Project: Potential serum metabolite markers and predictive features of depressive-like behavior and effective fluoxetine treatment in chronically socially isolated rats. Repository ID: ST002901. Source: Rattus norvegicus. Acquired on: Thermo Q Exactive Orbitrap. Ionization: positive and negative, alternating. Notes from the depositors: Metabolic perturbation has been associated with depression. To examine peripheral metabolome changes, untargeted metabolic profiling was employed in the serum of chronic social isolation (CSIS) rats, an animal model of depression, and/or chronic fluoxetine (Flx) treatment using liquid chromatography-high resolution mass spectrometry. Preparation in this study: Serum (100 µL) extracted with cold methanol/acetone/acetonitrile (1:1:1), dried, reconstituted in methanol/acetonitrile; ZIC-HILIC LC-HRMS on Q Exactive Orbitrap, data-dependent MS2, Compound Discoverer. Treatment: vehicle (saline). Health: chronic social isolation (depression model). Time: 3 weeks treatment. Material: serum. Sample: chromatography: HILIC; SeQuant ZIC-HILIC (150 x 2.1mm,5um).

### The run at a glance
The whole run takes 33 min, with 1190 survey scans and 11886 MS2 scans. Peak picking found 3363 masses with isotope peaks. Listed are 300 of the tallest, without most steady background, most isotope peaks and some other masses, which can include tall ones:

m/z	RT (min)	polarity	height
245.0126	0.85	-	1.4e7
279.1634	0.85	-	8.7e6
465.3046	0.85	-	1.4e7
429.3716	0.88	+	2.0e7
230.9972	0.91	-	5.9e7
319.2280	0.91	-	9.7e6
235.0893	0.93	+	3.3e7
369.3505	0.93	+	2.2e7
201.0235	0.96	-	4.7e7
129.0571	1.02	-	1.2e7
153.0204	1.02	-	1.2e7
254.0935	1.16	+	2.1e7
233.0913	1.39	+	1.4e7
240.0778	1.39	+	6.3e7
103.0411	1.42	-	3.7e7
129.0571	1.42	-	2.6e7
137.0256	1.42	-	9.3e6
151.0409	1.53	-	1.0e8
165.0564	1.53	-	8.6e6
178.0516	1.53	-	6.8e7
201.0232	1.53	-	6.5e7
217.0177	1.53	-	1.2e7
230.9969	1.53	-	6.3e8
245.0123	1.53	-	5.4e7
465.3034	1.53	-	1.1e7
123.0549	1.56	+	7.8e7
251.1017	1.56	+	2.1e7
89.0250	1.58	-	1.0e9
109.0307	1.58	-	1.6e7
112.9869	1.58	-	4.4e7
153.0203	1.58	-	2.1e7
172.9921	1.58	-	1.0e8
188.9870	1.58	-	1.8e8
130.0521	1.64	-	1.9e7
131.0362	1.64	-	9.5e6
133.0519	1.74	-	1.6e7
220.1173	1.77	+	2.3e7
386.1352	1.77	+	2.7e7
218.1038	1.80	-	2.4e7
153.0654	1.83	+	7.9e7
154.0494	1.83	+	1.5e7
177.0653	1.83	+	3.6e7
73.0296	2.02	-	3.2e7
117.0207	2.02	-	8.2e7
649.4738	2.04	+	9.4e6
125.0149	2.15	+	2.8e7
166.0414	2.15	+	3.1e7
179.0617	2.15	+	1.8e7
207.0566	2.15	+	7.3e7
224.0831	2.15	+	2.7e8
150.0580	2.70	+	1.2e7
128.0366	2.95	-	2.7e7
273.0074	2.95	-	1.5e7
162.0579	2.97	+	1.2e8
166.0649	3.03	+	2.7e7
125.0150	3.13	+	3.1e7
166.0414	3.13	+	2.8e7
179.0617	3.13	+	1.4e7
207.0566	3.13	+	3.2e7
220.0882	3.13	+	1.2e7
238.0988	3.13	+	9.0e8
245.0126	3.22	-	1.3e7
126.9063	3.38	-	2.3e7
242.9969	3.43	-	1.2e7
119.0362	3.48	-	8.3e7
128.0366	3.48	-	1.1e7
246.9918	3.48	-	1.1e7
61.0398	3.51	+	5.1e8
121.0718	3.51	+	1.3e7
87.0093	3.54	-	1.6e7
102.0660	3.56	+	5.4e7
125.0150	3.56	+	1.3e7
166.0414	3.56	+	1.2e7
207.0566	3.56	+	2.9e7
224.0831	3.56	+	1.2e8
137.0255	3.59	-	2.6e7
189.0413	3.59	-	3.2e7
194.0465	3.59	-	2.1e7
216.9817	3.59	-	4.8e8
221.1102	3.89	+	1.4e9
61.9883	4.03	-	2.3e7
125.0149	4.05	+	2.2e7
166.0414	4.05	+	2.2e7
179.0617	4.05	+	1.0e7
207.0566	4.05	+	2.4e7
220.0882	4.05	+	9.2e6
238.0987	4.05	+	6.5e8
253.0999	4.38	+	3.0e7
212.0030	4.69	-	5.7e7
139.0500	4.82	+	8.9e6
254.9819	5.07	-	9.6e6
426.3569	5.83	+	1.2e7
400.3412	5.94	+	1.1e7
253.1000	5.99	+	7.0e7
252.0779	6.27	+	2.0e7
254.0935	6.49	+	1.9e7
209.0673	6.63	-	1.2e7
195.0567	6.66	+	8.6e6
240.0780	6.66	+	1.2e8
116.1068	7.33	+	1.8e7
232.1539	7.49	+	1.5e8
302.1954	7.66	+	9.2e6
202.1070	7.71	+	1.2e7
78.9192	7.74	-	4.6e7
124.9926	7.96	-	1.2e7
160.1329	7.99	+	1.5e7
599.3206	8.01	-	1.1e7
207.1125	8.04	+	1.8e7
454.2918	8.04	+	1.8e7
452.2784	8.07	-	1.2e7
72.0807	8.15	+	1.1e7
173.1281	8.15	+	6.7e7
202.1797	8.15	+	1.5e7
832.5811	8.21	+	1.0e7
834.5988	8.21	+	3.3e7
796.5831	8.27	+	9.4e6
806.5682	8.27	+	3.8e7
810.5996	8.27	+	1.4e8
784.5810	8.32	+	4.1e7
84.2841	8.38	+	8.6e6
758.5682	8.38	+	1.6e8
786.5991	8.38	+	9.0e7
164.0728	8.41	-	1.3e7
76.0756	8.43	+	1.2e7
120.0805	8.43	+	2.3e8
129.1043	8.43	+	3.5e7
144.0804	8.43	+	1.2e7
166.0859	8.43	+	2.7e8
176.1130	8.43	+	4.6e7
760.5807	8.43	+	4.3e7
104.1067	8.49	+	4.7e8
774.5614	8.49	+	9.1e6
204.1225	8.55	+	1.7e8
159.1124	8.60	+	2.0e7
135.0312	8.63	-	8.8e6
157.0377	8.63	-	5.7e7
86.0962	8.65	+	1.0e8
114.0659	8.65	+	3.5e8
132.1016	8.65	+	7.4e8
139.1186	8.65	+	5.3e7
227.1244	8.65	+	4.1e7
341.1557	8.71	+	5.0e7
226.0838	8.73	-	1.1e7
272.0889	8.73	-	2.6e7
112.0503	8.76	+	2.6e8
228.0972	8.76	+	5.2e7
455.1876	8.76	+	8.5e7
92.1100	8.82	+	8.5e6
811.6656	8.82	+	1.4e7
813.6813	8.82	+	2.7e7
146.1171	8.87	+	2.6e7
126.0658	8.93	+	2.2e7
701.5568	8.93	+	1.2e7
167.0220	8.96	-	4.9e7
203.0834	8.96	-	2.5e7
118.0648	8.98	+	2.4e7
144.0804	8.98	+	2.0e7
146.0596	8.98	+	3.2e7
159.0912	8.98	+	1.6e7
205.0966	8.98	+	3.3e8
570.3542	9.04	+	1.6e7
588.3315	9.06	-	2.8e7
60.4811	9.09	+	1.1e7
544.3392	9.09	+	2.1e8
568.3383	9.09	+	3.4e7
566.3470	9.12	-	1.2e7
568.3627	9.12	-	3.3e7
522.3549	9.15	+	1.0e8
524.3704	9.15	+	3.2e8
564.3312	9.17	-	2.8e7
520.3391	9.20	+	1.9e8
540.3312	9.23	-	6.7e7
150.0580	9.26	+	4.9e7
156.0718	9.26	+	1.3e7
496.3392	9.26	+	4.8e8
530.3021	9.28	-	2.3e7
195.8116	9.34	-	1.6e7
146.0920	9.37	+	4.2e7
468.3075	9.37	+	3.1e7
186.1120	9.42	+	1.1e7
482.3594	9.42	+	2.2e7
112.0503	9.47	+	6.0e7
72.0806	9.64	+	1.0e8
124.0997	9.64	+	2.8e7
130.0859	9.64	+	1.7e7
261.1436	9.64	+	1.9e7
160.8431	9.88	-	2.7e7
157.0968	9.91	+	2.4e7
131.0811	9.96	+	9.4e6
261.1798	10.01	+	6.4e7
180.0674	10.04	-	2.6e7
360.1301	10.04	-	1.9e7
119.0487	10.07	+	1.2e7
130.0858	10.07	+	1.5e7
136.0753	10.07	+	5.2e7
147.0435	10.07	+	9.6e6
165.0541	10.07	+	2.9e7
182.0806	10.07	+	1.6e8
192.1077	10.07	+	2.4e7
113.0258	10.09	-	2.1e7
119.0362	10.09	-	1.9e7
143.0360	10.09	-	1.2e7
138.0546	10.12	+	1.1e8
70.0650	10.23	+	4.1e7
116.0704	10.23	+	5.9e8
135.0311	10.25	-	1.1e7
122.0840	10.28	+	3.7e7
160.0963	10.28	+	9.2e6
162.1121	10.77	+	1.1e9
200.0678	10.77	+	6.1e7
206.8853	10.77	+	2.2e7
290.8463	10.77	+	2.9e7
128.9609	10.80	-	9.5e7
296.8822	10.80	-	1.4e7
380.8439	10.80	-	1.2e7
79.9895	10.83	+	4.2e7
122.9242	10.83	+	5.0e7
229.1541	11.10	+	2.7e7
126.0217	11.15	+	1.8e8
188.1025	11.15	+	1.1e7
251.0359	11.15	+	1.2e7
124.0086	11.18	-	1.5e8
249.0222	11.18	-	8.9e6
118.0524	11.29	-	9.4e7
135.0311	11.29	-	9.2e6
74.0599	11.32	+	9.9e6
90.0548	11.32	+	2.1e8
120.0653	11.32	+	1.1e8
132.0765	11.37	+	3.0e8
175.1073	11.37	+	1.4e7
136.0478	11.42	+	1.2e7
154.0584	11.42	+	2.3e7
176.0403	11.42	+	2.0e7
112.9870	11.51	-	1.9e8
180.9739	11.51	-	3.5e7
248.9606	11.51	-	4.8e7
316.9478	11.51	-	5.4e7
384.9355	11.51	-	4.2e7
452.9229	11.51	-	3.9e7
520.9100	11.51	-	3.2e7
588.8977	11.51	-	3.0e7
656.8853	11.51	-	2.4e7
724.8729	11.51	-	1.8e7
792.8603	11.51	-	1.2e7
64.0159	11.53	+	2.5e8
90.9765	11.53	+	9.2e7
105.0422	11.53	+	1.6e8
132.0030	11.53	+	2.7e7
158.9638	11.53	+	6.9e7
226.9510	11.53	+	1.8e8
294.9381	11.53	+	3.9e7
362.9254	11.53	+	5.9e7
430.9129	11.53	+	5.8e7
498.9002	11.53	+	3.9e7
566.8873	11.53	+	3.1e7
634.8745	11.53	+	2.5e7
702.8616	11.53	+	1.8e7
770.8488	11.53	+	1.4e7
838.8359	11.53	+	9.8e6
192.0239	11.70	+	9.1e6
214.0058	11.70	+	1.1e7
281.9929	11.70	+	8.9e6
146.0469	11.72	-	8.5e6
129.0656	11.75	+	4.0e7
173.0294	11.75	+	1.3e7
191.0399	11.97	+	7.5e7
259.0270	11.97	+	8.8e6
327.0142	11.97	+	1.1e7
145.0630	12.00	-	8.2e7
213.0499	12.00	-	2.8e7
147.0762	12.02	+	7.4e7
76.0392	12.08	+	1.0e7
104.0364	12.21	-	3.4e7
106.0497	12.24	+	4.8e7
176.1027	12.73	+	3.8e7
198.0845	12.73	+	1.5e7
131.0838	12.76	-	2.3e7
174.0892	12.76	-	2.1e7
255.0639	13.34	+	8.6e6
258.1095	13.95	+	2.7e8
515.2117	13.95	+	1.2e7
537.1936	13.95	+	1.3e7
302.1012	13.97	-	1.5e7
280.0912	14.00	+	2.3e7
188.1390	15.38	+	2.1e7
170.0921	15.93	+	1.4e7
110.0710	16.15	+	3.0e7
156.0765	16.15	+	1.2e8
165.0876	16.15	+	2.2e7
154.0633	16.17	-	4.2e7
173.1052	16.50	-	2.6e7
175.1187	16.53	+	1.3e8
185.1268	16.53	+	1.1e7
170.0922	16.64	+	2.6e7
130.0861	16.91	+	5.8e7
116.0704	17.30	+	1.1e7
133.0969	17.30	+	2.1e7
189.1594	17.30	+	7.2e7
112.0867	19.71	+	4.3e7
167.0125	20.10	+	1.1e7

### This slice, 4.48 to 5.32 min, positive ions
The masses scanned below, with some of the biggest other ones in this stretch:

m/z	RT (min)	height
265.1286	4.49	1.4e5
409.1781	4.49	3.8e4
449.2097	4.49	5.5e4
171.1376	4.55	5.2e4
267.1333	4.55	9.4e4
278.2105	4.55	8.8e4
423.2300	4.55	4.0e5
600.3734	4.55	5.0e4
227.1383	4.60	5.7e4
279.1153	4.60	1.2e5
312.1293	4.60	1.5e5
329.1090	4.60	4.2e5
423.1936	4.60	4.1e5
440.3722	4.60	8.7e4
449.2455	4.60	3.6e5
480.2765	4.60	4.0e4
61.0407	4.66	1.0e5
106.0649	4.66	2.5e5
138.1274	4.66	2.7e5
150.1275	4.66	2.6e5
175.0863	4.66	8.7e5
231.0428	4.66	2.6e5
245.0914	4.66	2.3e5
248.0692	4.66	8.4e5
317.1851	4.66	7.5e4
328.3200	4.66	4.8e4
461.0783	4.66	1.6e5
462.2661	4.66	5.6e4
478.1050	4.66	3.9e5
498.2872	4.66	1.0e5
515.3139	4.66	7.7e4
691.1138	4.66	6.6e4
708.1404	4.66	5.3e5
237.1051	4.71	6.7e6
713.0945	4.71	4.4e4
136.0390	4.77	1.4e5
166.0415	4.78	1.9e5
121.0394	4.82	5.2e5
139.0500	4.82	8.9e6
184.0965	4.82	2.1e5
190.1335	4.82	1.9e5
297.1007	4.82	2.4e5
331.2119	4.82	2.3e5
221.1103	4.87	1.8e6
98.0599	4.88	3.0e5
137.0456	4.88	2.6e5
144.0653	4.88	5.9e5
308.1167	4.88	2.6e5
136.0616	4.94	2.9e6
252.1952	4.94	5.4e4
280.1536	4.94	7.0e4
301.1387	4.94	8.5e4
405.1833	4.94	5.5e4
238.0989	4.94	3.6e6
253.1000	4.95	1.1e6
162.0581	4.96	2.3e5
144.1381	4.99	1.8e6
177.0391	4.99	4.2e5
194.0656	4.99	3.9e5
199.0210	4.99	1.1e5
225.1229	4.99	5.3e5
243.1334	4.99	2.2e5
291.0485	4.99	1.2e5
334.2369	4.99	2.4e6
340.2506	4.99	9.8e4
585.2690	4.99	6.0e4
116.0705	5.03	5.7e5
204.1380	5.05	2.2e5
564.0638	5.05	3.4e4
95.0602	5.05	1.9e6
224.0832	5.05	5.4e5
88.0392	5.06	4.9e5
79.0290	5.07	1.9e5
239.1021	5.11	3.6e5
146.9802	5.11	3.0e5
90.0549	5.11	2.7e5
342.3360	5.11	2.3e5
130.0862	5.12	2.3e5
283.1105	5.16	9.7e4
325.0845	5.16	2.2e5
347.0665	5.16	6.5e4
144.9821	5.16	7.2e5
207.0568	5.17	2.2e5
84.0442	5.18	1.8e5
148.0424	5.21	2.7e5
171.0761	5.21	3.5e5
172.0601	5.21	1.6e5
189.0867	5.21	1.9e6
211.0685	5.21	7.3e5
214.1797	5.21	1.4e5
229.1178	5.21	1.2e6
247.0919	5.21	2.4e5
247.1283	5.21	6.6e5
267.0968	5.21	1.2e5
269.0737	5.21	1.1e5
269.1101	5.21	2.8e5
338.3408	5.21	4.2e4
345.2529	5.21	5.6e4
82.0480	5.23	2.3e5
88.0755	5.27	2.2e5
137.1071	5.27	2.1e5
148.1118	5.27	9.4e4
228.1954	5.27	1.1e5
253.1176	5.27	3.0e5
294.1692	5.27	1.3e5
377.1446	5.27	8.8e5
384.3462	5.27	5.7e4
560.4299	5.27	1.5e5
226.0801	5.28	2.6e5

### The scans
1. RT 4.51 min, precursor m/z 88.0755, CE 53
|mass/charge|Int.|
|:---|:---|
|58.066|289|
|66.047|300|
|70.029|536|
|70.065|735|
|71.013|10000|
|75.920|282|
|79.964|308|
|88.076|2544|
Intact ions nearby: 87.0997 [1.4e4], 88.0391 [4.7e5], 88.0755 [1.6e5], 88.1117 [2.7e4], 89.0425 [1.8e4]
Ion formula probably C4H10NO+. May be an in-source fragment. Some main peaks are unassigned, so the spectrum may be mixed. The spectrum may be mixed.

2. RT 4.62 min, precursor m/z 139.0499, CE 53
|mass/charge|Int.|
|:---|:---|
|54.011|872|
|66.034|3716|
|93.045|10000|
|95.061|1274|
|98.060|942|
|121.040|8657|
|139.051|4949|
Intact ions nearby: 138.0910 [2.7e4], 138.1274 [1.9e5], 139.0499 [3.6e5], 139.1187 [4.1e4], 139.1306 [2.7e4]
[M+H]+ of C6H6N2O2; best candidate, uncertain: Urocanic acid, O=C(O)C=Cc1cnc[nH]1.
Fragment ions: m/z 139.051 C6H7N2O2+ precursor | m/z 121.040 C6H5N2O+ (loss of H2O) | m/z 95.061 C5H7N2+ (loss of CO2) | m/z 93.045 C5H5N2+ (loss of CH2O2) | m/z 66.034 C4H4N+ (loss of C2H3NO2)
Ranked candidates for C6H6N2O2 [M+H]+: 61% Urocanic acid, O=C(O)C=Cc1cnc[nH]1 | 39% none of these

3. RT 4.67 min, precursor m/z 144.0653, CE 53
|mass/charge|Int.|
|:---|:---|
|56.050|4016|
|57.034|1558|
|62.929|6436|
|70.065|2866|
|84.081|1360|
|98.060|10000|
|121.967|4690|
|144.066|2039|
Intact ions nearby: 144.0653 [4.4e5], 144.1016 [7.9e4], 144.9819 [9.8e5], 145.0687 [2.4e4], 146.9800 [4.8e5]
Ion formula probably C6H10NO3+.
Fragment ions: m/z 144.066 C6H10NO3+ precursor | m/z 98.060 C5H8NO+ (loss of CH2O2) | m/z 70.065 C4H8N+ (loss of C2H2O3) | m/z 57.034 C3H5O+ (loss of C3H5NO2) | m/z 56.050 C3H6N+ (loss of C3H4O3)
Ranked candidates for C6H9NO3 [M+H]+: 25% 2,5-dimethyl-4,5-dihydro-1,3-oxazole-4-carboxylic acid, CC1=NC(C(=O)O)C(C)O1 | 7% CC1=NC(C(=O)O)CCO1 (in silico) | 4% O=C1CCCC(C(=O)O)N1 | 64% none of these

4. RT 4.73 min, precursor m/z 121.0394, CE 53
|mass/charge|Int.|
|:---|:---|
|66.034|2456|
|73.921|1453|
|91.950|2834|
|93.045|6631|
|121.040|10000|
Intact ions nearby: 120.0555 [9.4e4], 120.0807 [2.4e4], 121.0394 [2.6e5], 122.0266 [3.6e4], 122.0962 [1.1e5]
Appears at about the same time as scan 2, and together they fit one molecule, C6H6N2O2, as [M+H]+ there and [M+H-H2O]+ here. The ion is then C6H5N2O+.
Fragment ions: m/z 121.040 C6H5N2O+ precursor | m/z 93.045 C5H5N2+ (loss of CO) | m/z 66.034 C4H4N+ (loss of C2HNO)

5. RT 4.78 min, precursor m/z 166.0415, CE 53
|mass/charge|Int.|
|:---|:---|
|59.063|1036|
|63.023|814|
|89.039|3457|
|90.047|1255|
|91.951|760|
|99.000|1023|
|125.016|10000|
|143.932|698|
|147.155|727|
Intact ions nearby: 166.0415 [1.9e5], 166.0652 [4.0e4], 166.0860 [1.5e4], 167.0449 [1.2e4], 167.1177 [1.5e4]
Ion formula C9H9ClN+; adduct and structure open.
Fragment ions: m/z 125.016 C7H6Cl+ (loss of C2H3N) | m/z 99.000 C5H4Cl+ (loss of C4H5N) | m/z 90.047 C7H6+• | m/z 89.039 C7H5+ (loss of C2H4ClN) | m/z 63.023 C5H3+

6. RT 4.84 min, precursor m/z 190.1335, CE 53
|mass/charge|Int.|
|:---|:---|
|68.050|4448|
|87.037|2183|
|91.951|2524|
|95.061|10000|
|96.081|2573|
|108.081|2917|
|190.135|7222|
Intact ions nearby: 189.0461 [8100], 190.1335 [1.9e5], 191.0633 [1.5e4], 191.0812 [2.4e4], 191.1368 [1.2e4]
Ion C11H16N3+, likely [M+H]+ of C11H15N3; structure open.
Fragment ions: m/z 190.135 C11H16N3+ precursor | m/z 108.081 C7H10N+ (loss of C4H6N2) | m/z 96.081 C6H10N+ (loss of C5H6N2) | m/z 95.061 C5H7N2+ (loss of C6H9N) | m/z 68.050 C4H6N+
Ranked candidates for C11H15N3 [M+H]+: 46% 5-[2-(2,5-dimethylpyrrol-1-yl)ethyl]-1H-imidazole, Cc1ccc(C)n1CCc1cnc[nH]1 | 54% none of these

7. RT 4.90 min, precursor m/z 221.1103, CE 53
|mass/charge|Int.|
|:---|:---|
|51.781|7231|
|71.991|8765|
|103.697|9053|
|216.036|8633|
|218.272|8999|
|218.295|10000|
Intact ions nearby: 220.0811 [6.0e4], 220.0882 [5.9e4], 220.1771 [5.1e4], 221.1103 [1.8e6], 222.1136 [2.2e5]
Ion formula probably C12H17N2S+. Some main peaks are unassigned, so the spectrum may be mixed.

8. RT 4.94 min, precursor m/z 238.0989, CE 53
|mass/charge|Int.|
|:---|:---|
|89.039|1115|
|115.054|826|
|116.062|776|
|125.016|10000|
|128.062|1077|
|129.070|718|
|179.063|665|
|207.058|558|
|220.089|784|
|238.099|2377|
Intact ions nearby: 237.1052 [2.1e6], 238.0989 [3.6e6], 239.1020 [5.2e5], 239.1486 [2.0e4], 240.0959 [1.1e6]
Neutral formula C13H16ClNO ([M+H]+); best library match Ketamine, SMILES CNC1(c2ccccc2Cl)CCCCC1=O. Stereochemistry is not determined.
Fragment ions: m/z 238.099 C13H17ClNO+ precursor | m/z 129.070 C10H9+ | m/z 128.062 C10H8+• | m/z 125.016 C7H6Cl+ chlorobenzyl | m/z 115.054 C9H7+ | m/z 89.039 C7H5+

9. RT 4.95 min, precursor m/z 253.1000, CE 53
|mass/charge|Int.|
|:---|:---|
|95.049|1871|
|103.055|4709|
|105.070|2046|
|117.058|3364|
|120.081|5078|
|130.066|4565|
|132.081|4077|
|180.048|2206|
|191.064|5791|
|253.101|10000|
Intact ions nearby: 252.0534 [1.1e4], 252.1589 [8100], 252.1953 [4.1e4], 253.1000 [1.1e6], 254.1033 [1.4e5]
Ion C12H17N2O2S+, likely [M+H]+ of C12H16N2O2S; structure open.
Fragment ions: m/z 253.101 C12H17N2O2S+ precursor | m/z 191.064 C10H11N2S+ (loss of C2H6O2) | m/z 180.048 C9H10NOS+ (loss of C3H7NO) | m/z 132.081 C9H10N+ | m/z 130.066 C9H8N+ | m/z 120.081 C8H10N+ | m/z 117.058 C8H7N+• | m/z 105.070 C8H9+ | m/z 103.055 C8H7+ | m/z 95.049 C6H7O+

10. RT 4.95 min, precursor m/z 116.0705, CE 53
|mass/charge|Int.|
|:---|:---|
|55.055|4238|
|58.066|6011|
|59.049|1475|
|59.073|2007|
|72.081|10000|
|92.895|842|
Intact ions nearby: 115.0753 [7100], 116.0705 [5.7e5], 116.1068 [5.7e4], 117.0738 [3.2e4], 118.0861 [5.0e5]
Ion formula C5H10NO2+; adduct and structure open.
Fragment ions: m/z 72.081 C4H10N+ (loss of CO2) | m/z 59.049 C3H7O+ (loss of C2H3NO) | m/z 58.066 C3H8N+ (loss of C2H2O2) | m/z 55.055 C4H7+ (loss of CH3NO2)

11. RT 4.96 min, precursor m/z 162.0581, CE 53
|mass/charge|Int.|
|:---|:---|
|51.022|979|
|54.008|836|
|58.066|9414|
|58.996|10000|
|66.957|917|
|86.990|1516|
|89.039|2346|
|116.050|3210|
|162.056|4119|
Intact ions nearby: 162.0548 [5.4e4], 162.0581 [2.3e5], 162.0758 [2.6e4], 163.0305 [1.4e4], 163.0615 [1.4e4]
Ion C6H12NO2S+, likely [M+H]+ of C6H11NO2S; structure open. Class: Carboxylic acids and derivatives.
Fragment ions: m/z 86.990 C3H3OS+ (loss of C3H9NO) | m/z 58.996 C2H3S+ | m/z 58.066 C3H8N+ | m/z 51.022 C4H3+
Ranked candidates for C6H11NO2S [M+H]+: 10% 2-ethyl-1,3-thiazolidine-4-carboxylic acid, CCC1NC(C(=O)O)CS1 | 9% CC1(C)NC(C(=O)O)CS1 | 3% 6-methylthiomorpholine-3-carboxylic acid, CC1CNC(C(=O)O)CS1 | 78% none of these

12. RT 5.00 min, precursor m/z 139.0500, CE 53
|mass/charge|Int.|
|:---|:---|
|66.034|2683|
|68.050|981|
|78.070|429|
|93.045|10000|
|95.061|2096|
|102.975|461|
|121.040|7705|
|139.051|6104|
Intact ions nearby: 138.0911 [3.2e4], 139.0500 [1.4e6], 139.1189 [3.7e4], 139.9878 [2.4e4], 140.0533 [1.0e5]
[M+H]+ of Urocanic acid (C6H6N2O2); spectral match. O=C(O)C=Cc1cnc[nH]1 Stereochemistry is not determined.
Fragment ions: m/z 139.051 C6H7N2O2+ precursor | m/z 121.040 C6H5N2O+ (loss of H2O) | m/z 95.061 C5H7N2+ (loss of CO2) | m/z 93.045 C5H5N2+ (loss of CH2O2) | m/z 68.050 C4H6N+ (loss of C2HNO2) | m/z 66.034 C4H4N+ (loss of C2H3NO2)

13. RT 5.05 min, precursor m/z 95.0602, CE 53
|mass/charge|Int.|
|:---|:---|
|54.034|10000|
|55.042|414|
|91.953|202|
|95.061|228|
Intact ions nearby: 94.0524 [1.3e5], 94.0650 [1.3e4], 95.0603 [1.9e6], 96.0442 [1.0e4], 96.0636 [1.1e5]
Ion formula C5H7N2+; adduct and structure open. May be an in-source fragment.
Fragment ions: m/z 95.061 C5H7N2+ precursor | m/z 54.034 C3H4N+ (loss of C2H3N)

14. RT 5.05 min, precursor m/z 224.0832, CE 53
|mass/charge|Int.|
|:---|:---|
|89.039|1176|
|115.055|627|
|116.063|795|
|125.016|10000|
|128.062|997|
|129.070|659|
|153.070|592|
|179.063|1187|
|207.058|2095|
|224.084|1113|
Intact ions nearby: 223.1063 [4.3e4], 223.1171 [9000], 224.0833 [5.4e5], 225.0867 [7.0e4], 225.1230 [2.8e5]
Ion formula C12H15ClNO+; adduct and structure open.
Fragment ions: m/z 224.084 C12H15ClNO+ precursor | m/z 207.058 C12H12ClO+ (loss of NH3) | m/z 179.063 C11H12Cl+ (loss of CH3NO) | m/z 129.070 C10H9+ (loss of C2H6ClNO) | m/z 125.016 C7H6Cl+ (loss of C5H9NO) | m/z 115.055 C9H7+ | m/z 89.039 C7H5+

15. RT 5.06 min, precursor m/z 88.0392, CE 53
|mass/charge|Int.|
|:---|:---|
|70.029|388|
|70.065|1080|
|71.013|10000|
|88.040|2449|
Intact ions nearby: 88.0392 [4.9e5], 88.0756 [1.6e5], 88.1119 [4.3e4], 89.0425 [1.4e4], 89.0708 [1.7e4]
Ion formula C3H6NO2+; adduct and structure open.
Fragment ions: m/z 88.040 C3H6NO2+ precursor | m/z 71.013 C3H3O2+ (loss of NH3)

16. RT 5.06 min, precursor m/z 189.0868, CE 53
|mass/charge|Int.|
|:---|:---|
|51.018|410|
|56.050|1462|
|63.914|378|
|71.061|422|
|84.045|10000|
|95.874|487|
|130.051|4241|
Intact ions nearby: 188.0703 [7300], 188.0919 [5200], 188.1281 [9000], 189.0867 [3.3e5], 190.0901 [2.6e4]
[M+H]+ of C7H12N2O4; best candidate, uncertain: Aceglutamide, CC(=O)NC(CCC(N)=O)C(=O)O.
Fragment ions: m/z 130.051 C5H8NO3+ (loss of C2H5NO) | m/z 84.045 C4H6NO+ | m/z 71.061 C3H7N2+ | m/z 56.050 C3H6N+
Ranked candidates for C7H12N2O4 [M+H]+: 67% Aceglutamide, CC(=O)NC(CCC(N)=O)C(=O)O | 33% none of these

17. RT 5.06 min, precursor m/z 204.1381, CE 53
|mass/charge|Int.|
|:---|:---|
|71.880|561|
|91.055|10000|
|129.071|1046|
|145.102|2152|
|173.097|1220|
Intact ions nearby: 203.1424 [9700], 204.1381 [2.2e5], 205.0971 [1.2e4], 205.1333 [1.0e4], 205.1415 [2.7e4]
Ion formula C13H18NO+; adduct and structure open.
Fragment ions: m/z 173.097 C12H13O+ (loss of CH5N) | m/z 145.102 C11H13+ (loss of C2H5NO) | m/z 129.071 C10H9+ (loss of C3H9NO) | m/z 91.055 C7H7+

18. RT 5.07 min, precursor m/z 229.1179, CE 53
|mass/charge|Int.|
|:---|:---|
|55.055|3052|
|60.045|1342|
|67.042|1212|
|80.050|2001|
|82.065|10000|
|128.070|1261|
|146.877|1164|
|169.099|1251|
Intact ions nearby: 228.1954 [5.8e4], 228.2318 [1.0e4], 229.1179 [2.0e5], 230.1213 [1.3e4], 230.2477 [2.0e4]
Ion formula C10H17N2O4+; adduct and structure open.
Fragment ions: m/z 82.065 C5H8N+ | m/z 80.050 C5H6N+ | m/z 60.045 C2H6NO+ | m/z 55.055 C4H7+

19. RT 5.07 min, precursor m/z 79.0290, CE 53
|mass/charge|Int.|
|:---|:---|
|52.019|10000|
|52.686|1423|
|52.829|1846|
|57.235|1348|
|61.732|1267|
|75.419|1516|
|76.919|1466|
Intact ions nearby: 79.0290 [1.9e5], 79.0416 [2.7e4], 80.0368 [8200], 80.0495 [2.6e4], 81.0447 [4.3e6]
Ion formula C4H3N2+; adduct and structure open. A better scan would help confirm this.
Fragment ions: m/z 52.019 C3H2N+ (loss of HCN)
Ranked candidates for C4H2N2 [M+H]+: 10% fumaronitrile, N#CC=CC#N | 3% 2,6-diazabicyclo[2.2.0]hexa-1(6),2,4-triene, c1nc2ncc1-2 | 87% none of these

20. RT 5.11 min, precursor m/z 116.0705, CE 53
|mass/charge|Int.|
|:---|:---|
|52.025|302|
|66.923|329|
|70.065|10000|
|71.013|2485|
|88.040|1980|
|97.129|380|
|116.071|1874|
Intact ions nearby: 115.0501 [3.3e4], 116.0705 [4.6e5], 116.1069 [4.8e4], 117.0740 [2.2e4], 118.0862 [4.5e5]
Ion C5H10NO2+, likely [M+H]+ of C5H9NO2; structure open. Class: Carboxylic acids and derivatives.
Fragment ions: m/z 116.071 C5H10NO2+ precursor | m/z 88.040 C3H6NO2+ (loss of C2H4) | m/z 71.013 C3H3O2+ (loss of C2H7N) | m/z 70.065 C4H8N+ (loss of CH2O2)
Ranked candidates for C5H9NO2 [M+H]+: 41% Proline, O=C(O)C1CCCN1 | 59% none of these

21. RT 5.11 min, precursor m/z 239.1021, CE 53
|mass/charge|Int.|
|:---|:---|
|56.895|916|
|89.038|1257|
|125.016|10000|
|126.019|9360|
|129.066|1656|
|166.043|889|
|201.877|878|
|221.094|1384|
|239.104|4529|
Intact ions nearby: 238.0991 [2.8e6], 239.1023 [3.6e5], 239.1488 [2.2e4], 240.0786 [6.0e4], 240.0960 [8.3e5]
Ion formula C13H17ClNO+; adduct and structure open. What was isolated is the M+1 isotope of that ion.

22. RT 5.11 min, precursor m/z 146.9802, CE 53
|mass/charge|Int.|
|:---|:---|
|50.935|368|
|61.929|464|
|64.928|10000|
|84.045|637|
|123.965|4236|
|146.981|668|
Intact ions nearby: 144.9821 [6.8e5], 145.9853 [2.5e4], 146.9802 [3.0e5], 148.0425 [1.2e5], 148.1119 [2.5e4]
Likely inorganic or metal-containing ion.

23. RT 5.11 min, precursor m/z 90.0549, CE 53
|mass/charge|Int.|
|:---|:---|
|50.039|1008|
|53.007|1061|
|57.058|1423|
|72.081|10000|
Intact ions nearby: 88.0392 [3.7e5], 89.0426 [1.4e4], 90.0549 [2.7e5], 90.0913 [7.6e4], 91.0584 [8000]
Ion formula probably C3H8NO2+. Some main peaks are unassigned, so the spectrum may be mixed.

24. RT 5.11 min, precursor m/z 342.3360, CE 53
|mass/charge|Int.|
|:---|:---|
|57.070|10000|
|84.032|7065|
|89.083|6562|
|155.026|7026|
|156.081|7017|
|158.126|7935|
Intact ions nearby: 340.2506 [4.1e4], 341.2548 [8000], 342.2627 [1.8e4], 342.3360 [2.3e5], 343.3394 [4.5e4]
Ion formula probably C21H44NO2+.

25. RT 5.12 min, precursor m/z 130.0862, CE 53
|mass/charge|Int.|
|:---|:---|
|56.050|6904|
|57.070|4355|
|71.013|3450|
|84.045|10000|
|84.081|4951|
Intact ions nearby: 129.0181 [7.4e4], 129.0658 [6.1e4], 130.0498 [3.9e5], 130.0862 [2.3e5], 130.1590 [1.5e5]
Ion C6H12NO2+, likely [M+H]+ of C6H11NO2; structure open. The spectrum may be mixed.
Fragment ions: m/z 84.081 C5H10N+ (loss of CH2O2) | m/z 84.045 C4H6NO+ (loss of C2H6O) | m/z 71.013 C3H3O2+ (loss of C3H9N) | m/z 57.070 C4H9+ (loss of C2H3NO2) | m/z 56.050 C3H6N+ (loss of C3H6O2)
Ranked candidates for C6H11NO2 [M+H]+: 34% Pipecolic acid, O=C(O)C1CCCCN1 | 66% none of these

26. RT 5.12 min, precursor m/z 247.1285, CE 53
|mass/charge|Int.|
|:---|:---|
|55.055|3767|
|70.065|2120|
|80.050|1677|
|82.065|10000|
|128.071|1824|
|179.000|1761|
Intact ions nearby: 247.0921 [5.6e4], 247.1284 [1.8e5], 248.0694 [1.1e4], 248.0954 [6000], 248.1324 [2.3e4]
Ion C10H19N2O5+, likely [M+H]+ of C10H18N2O5; structure open.
Fragment ions: m/z 128.071 C6H10NO2+ | m/z 82.065 C5H8N+ | m/z 80.050 C5H6N+ | m/z 70.065 C4H8N+ | m/z 55.055 C4H7+

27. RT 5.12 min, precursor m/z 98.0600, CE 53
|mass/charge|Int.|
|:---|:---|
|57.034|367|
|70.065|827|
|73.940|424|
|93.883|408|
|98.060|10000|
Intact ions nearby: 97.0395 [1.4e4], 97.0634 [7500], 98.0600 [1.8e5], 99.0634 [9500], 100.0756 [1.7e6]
Ion formula C5H8NO+; adduct and structure open.
Fragment ions: m/z 98.060 C5H8NO+ precursor | m/z 70.065 C4H8N+ (loss of CO) | m/z 57.034 C3H5O+ (loss of C2H3N)

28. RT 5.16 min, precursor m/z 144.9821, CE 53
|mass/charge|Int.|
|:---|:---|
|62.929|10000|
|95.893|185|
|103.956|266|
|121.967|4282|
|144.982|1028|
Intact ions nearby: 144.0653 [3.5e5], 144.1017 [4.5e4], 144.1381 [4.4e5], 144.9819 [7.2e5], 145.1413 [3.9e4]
Likely inorganic or metal-containing ion.

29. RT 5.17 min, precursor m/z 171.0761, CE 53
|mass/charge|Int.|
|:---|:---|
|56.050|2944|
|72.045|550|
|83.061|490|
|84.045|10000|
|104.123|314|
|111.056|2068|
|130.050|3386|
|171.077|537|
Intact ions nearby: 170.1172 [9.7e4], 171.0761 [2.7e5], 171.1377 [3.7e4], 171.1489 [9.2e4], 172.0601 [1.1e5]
Ion formula C7H11N2O3+; adduct and structure open.
Fragment ions: m/z 171.077 C7H11N2O3+ precursor | m/z 130.050 C5H8NO3+ (loss of C2H3N) | m/z 111.056 C5H7N2O+ (loss of C2H4O2) | m/z 84.045 C4H6NO+ (loss of C3H5NO2) | m/z 83.061 C4H7N2+ (loss of C3H4O3) | m/z 72.045 C3H6NO+ (loss of C4H5NO2) | m/z 56.050 C3H6N+

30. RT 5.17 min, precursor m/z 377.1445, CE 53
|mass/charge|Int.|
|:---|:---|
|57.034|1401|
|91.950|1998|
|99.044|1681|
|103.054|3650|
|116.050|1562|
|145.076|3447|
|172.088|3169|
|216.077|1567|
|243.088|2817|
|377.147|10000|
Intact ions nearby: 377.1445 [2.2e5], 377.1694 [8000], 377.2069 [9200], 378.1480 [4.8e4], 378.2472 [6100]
[M+H]+ of C17H20N4O6; best candidate, uncertain: Riboflavin, Cc1cc2nc3c(=O)[nH]c(=O)nc-3n(CC(O)C(O)C(O)CO)c2cc1C. Class: Pteridines and derivatives.
Fragment ions: m/z 377.147 C17H21N4O6+ precursor | m/z 243.088 C12H11N4O2+ | m/z 216.077 C11H10N3O2+ | m/z 172.088 C10H10N3+ | m/z 145.076 C9H9N2+ | m/z 116.050 C8H6N+ | m/z 103.054 C8H7+ | m/z 99.044 C5H7O2+ | m/z 57.034 C3H5O+
Ranked candidates for C17H20N4O6 [M+H]+: 52% Riboflavin, Cc1cc2nc3c(=O)[nH]c(=O)nc-3n(CC(O)C(O)C(O)CO)c2cc1C | 14% Cc1cc2nc3[nH]c(=O)n(CC(O)C(O)C(O)CO)c(=O)c3nc2cc1C | 9% Cc1cc2nc(-c3nnco3)c(=O)n(CC(O)C(O)C(O)CO)c2cc1C | 3% Cc1cc2nc3c(=O)[nH]c(=O)[nH]c3nc2cc1CCC(O)C(O)C(O)CO | 22% none of these

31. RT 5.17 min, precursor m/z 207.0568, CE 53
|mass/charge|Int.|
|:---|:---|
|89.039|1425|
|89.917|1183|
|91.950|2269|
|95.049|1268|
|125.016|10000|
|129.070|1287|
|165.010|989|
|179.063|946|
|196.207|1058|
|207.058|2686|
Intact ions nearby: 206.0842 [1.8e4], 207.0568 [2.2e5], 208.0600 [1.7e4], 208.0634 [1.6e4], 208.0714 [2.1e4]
Ion formula probably C12H12ClO+.
Fragment ions: m/z 207.058 C12H12ClO+ precursor | m/z 179.063 C11H12Cl+ (loss of CO) | m/z 165.010 C9H6ClO+ (loss of C3H6) | m/z 129.070 C10H9+ (loss of C2H3ClO) | m/z 125.016 C7H6Cl+ (loss of C5H6O) | m/z 95.049 C6H7O+ | m/z 89.039 C7H5+
Ranked candidates for C12H11ClO [M+H]+: 13% 2-[(4-chlorophenyl)methyl]-5-methylfuran, Cc1ccc(Cc2ccc(Cl)cc2)o1 | 5% 2-[(2-chlorophenyl)methyl]-5-methylfuran, Cc1ccc(Cc2ccccc2Cl)o1 | 82% none of these

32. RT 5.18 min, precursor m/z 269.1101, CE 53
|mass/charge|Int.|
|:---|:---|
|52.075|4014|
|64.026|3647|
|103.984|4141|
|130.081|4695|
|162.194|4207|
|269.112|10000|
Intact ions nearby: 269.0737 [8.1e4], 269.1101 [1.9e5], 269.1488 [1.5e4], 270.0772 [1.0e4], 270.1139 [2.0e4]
Appears at about the same time as scan 26, and the two masses fit one molecule, C10H18N2O5, as [M+H]+ there and [M+Na]+ here. So this ion is probably C10H18N2NaO5+.

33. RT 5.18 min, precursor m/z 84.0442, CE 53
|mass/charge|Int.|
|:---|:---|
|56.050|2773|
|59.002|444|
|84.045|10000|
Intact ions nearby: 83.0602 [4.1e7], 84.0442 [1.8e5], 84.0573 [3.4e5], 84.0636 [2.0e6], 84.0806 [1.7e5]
Ion formula C4H6NO+; adduct and structure open. A better scan would help confirm this. The spectrum may be mixed.
Fragment ions: m/z 84.045 C4H6NO+ precursor | m/z 56.050 C3H6N+ (loss of CO)

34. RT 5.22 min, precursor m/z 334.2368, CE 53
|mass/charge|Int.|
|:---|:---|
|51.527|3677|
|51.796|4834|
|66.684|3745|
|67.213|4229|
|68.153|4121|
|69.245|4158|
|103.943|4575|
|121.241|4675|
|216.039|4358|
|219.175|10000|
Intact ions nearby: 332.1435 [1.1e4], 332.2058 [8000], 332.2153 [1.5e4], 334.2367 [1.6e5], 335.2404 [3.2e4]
Ion formula C20H32NO3+; adduct and structure open. Some main peaks are unassigned, so the spectrum may be mixed.

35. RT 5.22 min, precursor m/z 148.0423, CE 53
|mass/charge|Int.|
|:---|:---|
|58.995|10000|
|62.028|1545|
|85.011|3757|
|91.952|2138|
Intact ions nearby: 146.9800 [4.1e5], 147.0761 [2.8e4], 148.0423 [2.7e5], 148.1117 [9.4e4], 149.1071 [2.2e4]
Ion formula C5H10NO2S+; adduct and structure open.
Fragment ions: m/z 85.011 C4H5S+ (loss of CH5NO2) | m/z 58.995 C2H3S+ (loss of C3H7NO2)

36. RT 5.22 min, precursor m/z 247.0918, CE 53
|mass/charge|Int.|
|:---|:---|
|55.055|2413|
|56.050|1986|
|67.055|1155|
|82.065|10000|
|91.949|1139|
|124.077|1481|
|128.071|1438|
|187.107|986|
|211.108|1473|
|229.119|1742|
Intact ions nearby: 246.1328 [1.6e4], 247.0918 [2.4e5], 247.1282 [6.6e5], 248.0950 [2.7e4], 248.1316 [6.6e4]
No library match. Ranked ion formulas (unconfirmed): C9H15N2O6+ 0.95. Top candidate: [M+H]+ of C9H14N2O6. Under C9H15N2O6+: fragment formulas: 128.071 C6H10NO2+, 124.077 C7H10NO+, 82.065 C5H8N+, 67.055 C5H7+, 56.050 C3H6N+, 55.055 C4H7+. The spectrum may be mixed.

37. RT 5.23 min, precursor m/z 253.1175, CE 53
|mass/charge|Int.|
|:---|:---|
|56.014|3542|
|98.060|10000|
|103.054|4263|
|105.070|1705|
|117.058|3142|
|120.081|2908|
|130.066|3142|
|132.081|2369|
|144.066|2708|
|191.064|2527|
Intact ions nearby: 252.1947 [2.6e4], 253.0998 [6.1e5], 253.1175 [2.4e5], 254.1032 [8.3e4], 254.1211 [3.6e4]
Ion formula probably C12H17N2O4+. The spectrum may be mixed.
Fragment ions: m/z 144.066 C6H10NO3+ | m/z 132.081 C9H10N+ | m/z 130.066 C9H8N+ | m/z 120.081 C8H10N+ | m/z 117.058 C8H7N+• | m/z 105.070 C8H9+ | m/z 103.054 C8H7+ | m/z 98.060 C5H8NO+ | m/z 56.014 C2H2NO+

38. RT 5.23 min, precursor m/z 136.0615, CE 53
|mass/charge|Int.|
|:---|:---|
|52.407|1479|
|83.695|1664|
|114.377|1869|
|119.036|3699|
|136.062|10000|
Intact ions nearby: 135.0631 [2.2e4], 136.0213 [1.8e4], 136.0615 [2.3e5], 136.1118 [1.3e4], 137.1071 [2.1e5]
Ion formula C5H6N5+; adduct and structure open. A better scan would help confirm this.

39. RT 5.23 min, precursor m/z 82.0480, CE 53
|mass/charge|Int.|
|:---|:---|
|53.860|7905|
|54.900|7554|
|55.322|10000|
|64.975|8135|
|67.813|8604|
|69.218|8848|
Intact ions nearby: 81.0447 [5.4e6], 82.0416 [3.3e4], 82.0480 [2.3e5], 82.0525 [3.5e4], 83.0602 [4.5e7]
Ion formula C4H5N2+; adduct and structure open. What was isolated is the M+1 isotope of that ion.

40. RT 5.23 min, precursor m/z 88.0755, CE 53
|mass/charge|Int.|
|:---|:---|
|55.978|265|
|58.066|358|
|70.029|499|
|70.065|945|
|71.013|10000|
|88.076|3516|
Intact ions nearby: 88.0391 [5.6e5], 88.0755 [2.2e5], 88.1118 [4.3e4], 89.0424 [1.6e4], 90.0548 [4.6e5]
Ion formula probably C4H10NO+. Some main peaks are unassigned, so the spectrum may be mixed. The spectrum may be mixed.

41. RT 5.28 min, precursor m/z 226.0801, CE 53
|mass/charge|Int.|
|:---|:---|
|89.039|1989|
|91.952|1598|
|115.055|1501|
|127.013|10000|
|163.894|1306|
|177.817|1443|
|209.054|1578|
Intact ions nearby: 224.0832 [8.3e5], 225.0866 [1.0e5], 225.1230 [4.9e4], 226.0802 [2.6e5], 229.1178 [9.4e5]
Ion formula C12H15ClNO+; adduct and structure open. What was isolated is the M+2 isotope of that ion.

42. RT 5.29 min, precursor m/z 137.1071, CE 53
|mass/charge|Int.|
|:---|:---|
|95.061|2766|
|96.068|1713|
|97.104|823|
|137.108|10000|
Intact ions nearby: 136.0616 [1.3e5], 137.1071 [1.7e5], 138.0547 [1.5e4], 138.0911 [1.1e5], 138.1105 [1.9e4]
Ion formula C8H13N2+; adduct and structure open.
Fragment ions: m/z 137.108 C8H13N2+ precursor | m/z 95.061 C5H7N2+ (loss of C3H6)

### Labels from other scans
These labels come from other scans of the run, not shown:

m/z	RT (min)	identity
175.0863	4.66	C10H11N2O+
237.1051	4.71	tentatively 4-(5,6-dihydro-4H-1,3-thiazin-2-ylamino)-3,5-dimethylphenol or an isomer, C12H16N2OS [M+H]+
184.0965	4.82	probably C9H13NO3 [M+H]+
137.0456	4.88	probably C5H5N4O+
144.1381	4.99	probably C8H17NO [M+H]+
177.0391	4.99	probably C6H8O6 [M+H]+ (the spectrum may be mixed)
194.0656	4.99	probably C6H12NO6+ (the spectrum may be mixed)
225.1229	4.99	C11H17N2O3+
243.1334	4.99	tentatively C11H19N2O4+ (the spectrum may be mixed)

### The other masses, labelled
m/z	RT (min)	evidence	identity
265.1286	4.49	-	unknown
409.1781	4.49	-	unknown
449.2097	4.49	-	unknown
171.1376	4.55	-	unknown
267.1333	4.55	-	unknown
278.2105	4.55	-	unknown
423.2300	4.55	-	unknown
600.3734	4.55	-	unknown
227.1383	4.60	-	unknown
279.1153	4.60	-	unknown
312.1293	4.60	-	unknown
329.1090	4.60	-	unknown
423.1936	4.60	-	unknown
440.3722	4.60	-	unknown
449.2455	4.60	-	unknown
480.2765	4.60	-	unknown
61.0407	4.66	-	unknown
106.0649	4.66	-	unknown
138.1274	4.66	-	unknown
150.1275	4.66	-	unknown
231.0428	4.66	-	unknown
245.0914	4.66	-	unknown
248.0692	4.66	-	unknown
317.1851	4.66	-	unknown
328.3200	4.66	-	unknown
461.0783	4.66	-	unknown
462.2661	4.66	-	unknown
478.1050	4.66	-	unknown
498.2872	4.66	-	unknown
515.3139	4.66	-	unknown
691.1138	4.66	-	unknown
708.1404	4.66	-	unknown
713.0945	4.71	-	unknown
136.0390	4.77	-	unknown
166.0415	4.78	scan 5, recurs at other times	C9H9ClN+ (perhaps background, or a peak's tail)
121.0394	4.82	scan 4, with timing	probably [M+H-H2O]+ of the molecule that gives 139.0500 (putatively Urocanic acid)
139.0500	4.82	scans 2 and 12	putatively Urocanic acid, C6H6N2O2 [M+H]+
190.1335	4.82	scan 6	probably C11H15N3 [M+H]+
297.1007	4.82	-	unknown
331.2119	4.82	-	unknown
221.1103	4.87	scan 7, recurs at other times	tentatively C12H17N2S+ (the spectrum may be mixed) (perhaps background, or a peak's tail)
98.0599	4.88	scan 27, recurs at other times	C5H8NO+ (perhaps background, or a peak's tail)
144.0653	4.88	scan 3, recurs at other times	tentatively C6H10NO3+ (perhaps background, or a peak's tail)
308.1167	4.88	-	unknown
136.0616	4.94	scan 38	probably C5H6N5+
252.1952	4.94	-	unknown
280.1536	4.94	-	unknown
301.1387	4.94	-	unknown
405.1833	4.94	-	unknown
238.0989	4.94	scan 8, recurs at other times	putatively Ketamine, C13H16ClNO [M+H]+ (perhaps background, or a peak's tail)
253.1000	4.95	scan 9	probably C12H16N2O2S [M+H]+
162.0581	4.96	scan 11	probably C6H11NO2S [M+H]+
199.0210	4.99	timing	probably [M+Na]+ of the molecule that gives 177.0391 (C6H8O6)
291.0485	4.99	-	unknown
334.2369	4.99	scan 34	probably C20H32NO3+ (the spectrum may be mixed)
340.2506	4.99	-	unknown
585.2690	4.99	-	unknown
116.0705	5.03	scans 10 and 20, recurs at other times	probably C5H9NO2 [M+H]+ (perhaps background, or a peak's tail)
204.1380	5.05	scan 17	C13H18NO+
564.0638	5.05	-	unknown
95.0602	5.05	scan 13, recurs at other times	C5H7N2+ (perhaps background, or a peak's tail)
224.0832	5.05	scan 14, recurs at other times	C12H15ClNO+ (perhaps background, or a peak's tail)
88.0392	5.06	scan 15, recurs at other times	C3H6NO2+ (perhaps background, or a peak's tail)
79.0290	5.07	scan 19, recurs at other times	probably C4H3N2+ (perhaps background, or a peak's tail)
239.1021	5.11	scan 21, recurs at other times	perhaps an isotope peak of C13H17ClNO+ (perhaps background, or a peak's tail)
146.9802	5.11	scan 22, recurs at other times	probably an inorganic or metal-containing ion (perhaps background, or a peak's tail)
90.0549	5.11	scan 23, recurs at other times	tentatively C3H8NO2+ (the spectrum may be mixed) (perhaps background, or a peak's tail)
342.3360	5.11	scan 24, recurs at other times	tentatively C21H44NO2+ (perhaps background, or a peak's tail)
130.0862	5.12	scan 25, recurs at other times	probably C6H11NO2 [M+H]+ (the spectrum may be mixed) (perhaps background, or a peak's tail)
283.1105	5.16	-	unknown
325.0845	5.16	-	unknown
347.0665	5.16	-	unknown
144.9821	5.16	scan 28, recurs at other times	probably an inorganic or metal-containing ion (perhaps background, or a peak's tail)
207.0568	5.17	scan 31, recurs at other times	tentatively C12H12ClO+ (perhaps background, or a peak's tail)
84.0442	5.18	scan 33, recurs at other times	probably C4H6NO+ (the spectrum may be mixed) (perhaps background, or a peak's tail)
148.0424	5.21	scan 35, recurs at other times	C5H10NO2S+ (perhaps background, or a peak's tail)
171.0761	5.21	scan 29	C7H11N2O3+
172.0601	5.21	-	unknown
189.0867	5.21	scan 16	tentatively Aceglutamide, C7H12N2O4 [M+H]+
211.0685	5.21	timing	probably [M+Na]+ of the molecule that gives 189.0867 (tentatively Aceglutamide)
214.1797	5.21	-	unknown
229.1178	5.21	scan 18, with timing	probably [M+H-H2O]+ of the molecule that gives 247.1283 (C10H18N2O5)
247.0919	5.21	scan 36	unknown
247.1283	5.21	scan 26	probably C10H18N2O5 [M+H]+
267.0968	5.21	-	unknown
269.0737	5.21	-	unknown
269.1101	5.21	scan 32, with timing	probably [M+Na]+ of the molecule that gives 247.1283 (C10H18N2O5)
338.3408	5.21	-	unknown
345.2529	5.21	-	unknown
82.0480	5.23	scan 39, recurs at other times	perhaps an isotope peak of C4H5N2+ (perhaps background, or a peak's tail)
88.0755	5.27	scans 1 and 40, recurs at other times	tentatively C4H10NO+ (the spectrum may be mixed) (perhaps background, or a peak's tail)
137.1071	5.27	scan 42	C8H13N2+
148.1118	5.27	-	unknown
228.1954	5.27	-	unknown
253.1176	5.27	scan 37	tentatively C12H17N2O4+ (the spectrum may be mixed)
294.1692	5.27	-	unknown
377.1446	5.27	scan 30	tentatively Riboflavin, C17H20N4O6 [M+H]+
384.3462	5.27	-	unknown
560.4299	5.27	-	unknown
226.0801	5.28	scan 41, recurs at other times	perhaps an isotope peak of C12H15ClNO+ (perhaps background, or a peak's tail)

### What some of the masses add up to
- At 4.82 min, 2 masses probably come from one molecule, putatively Urocanic acid (C6H6N2O2): 139.0500 [M+H]+ and 121.0394 [M+H-H2O]+.
- At 4.99 min, 2 masses probably come from one molecule, C6H8O6: 177.0391 [M+H]+ and 199.0210 [M+Na]+.
- At 5.21 min, 2 masses probably come from one molecule, tentatively Aceglutamide (C7H12N2O4): 189.0867 [M+H]+ and 211.0685 [M+Na]+.
- At 5.21 min, 3 masses probably come from one molecule, C10H18N2O5: 247.1283 [M+H]+, 269.1101 [M+Na]+ and 229.1178 [M+H-H2O]+.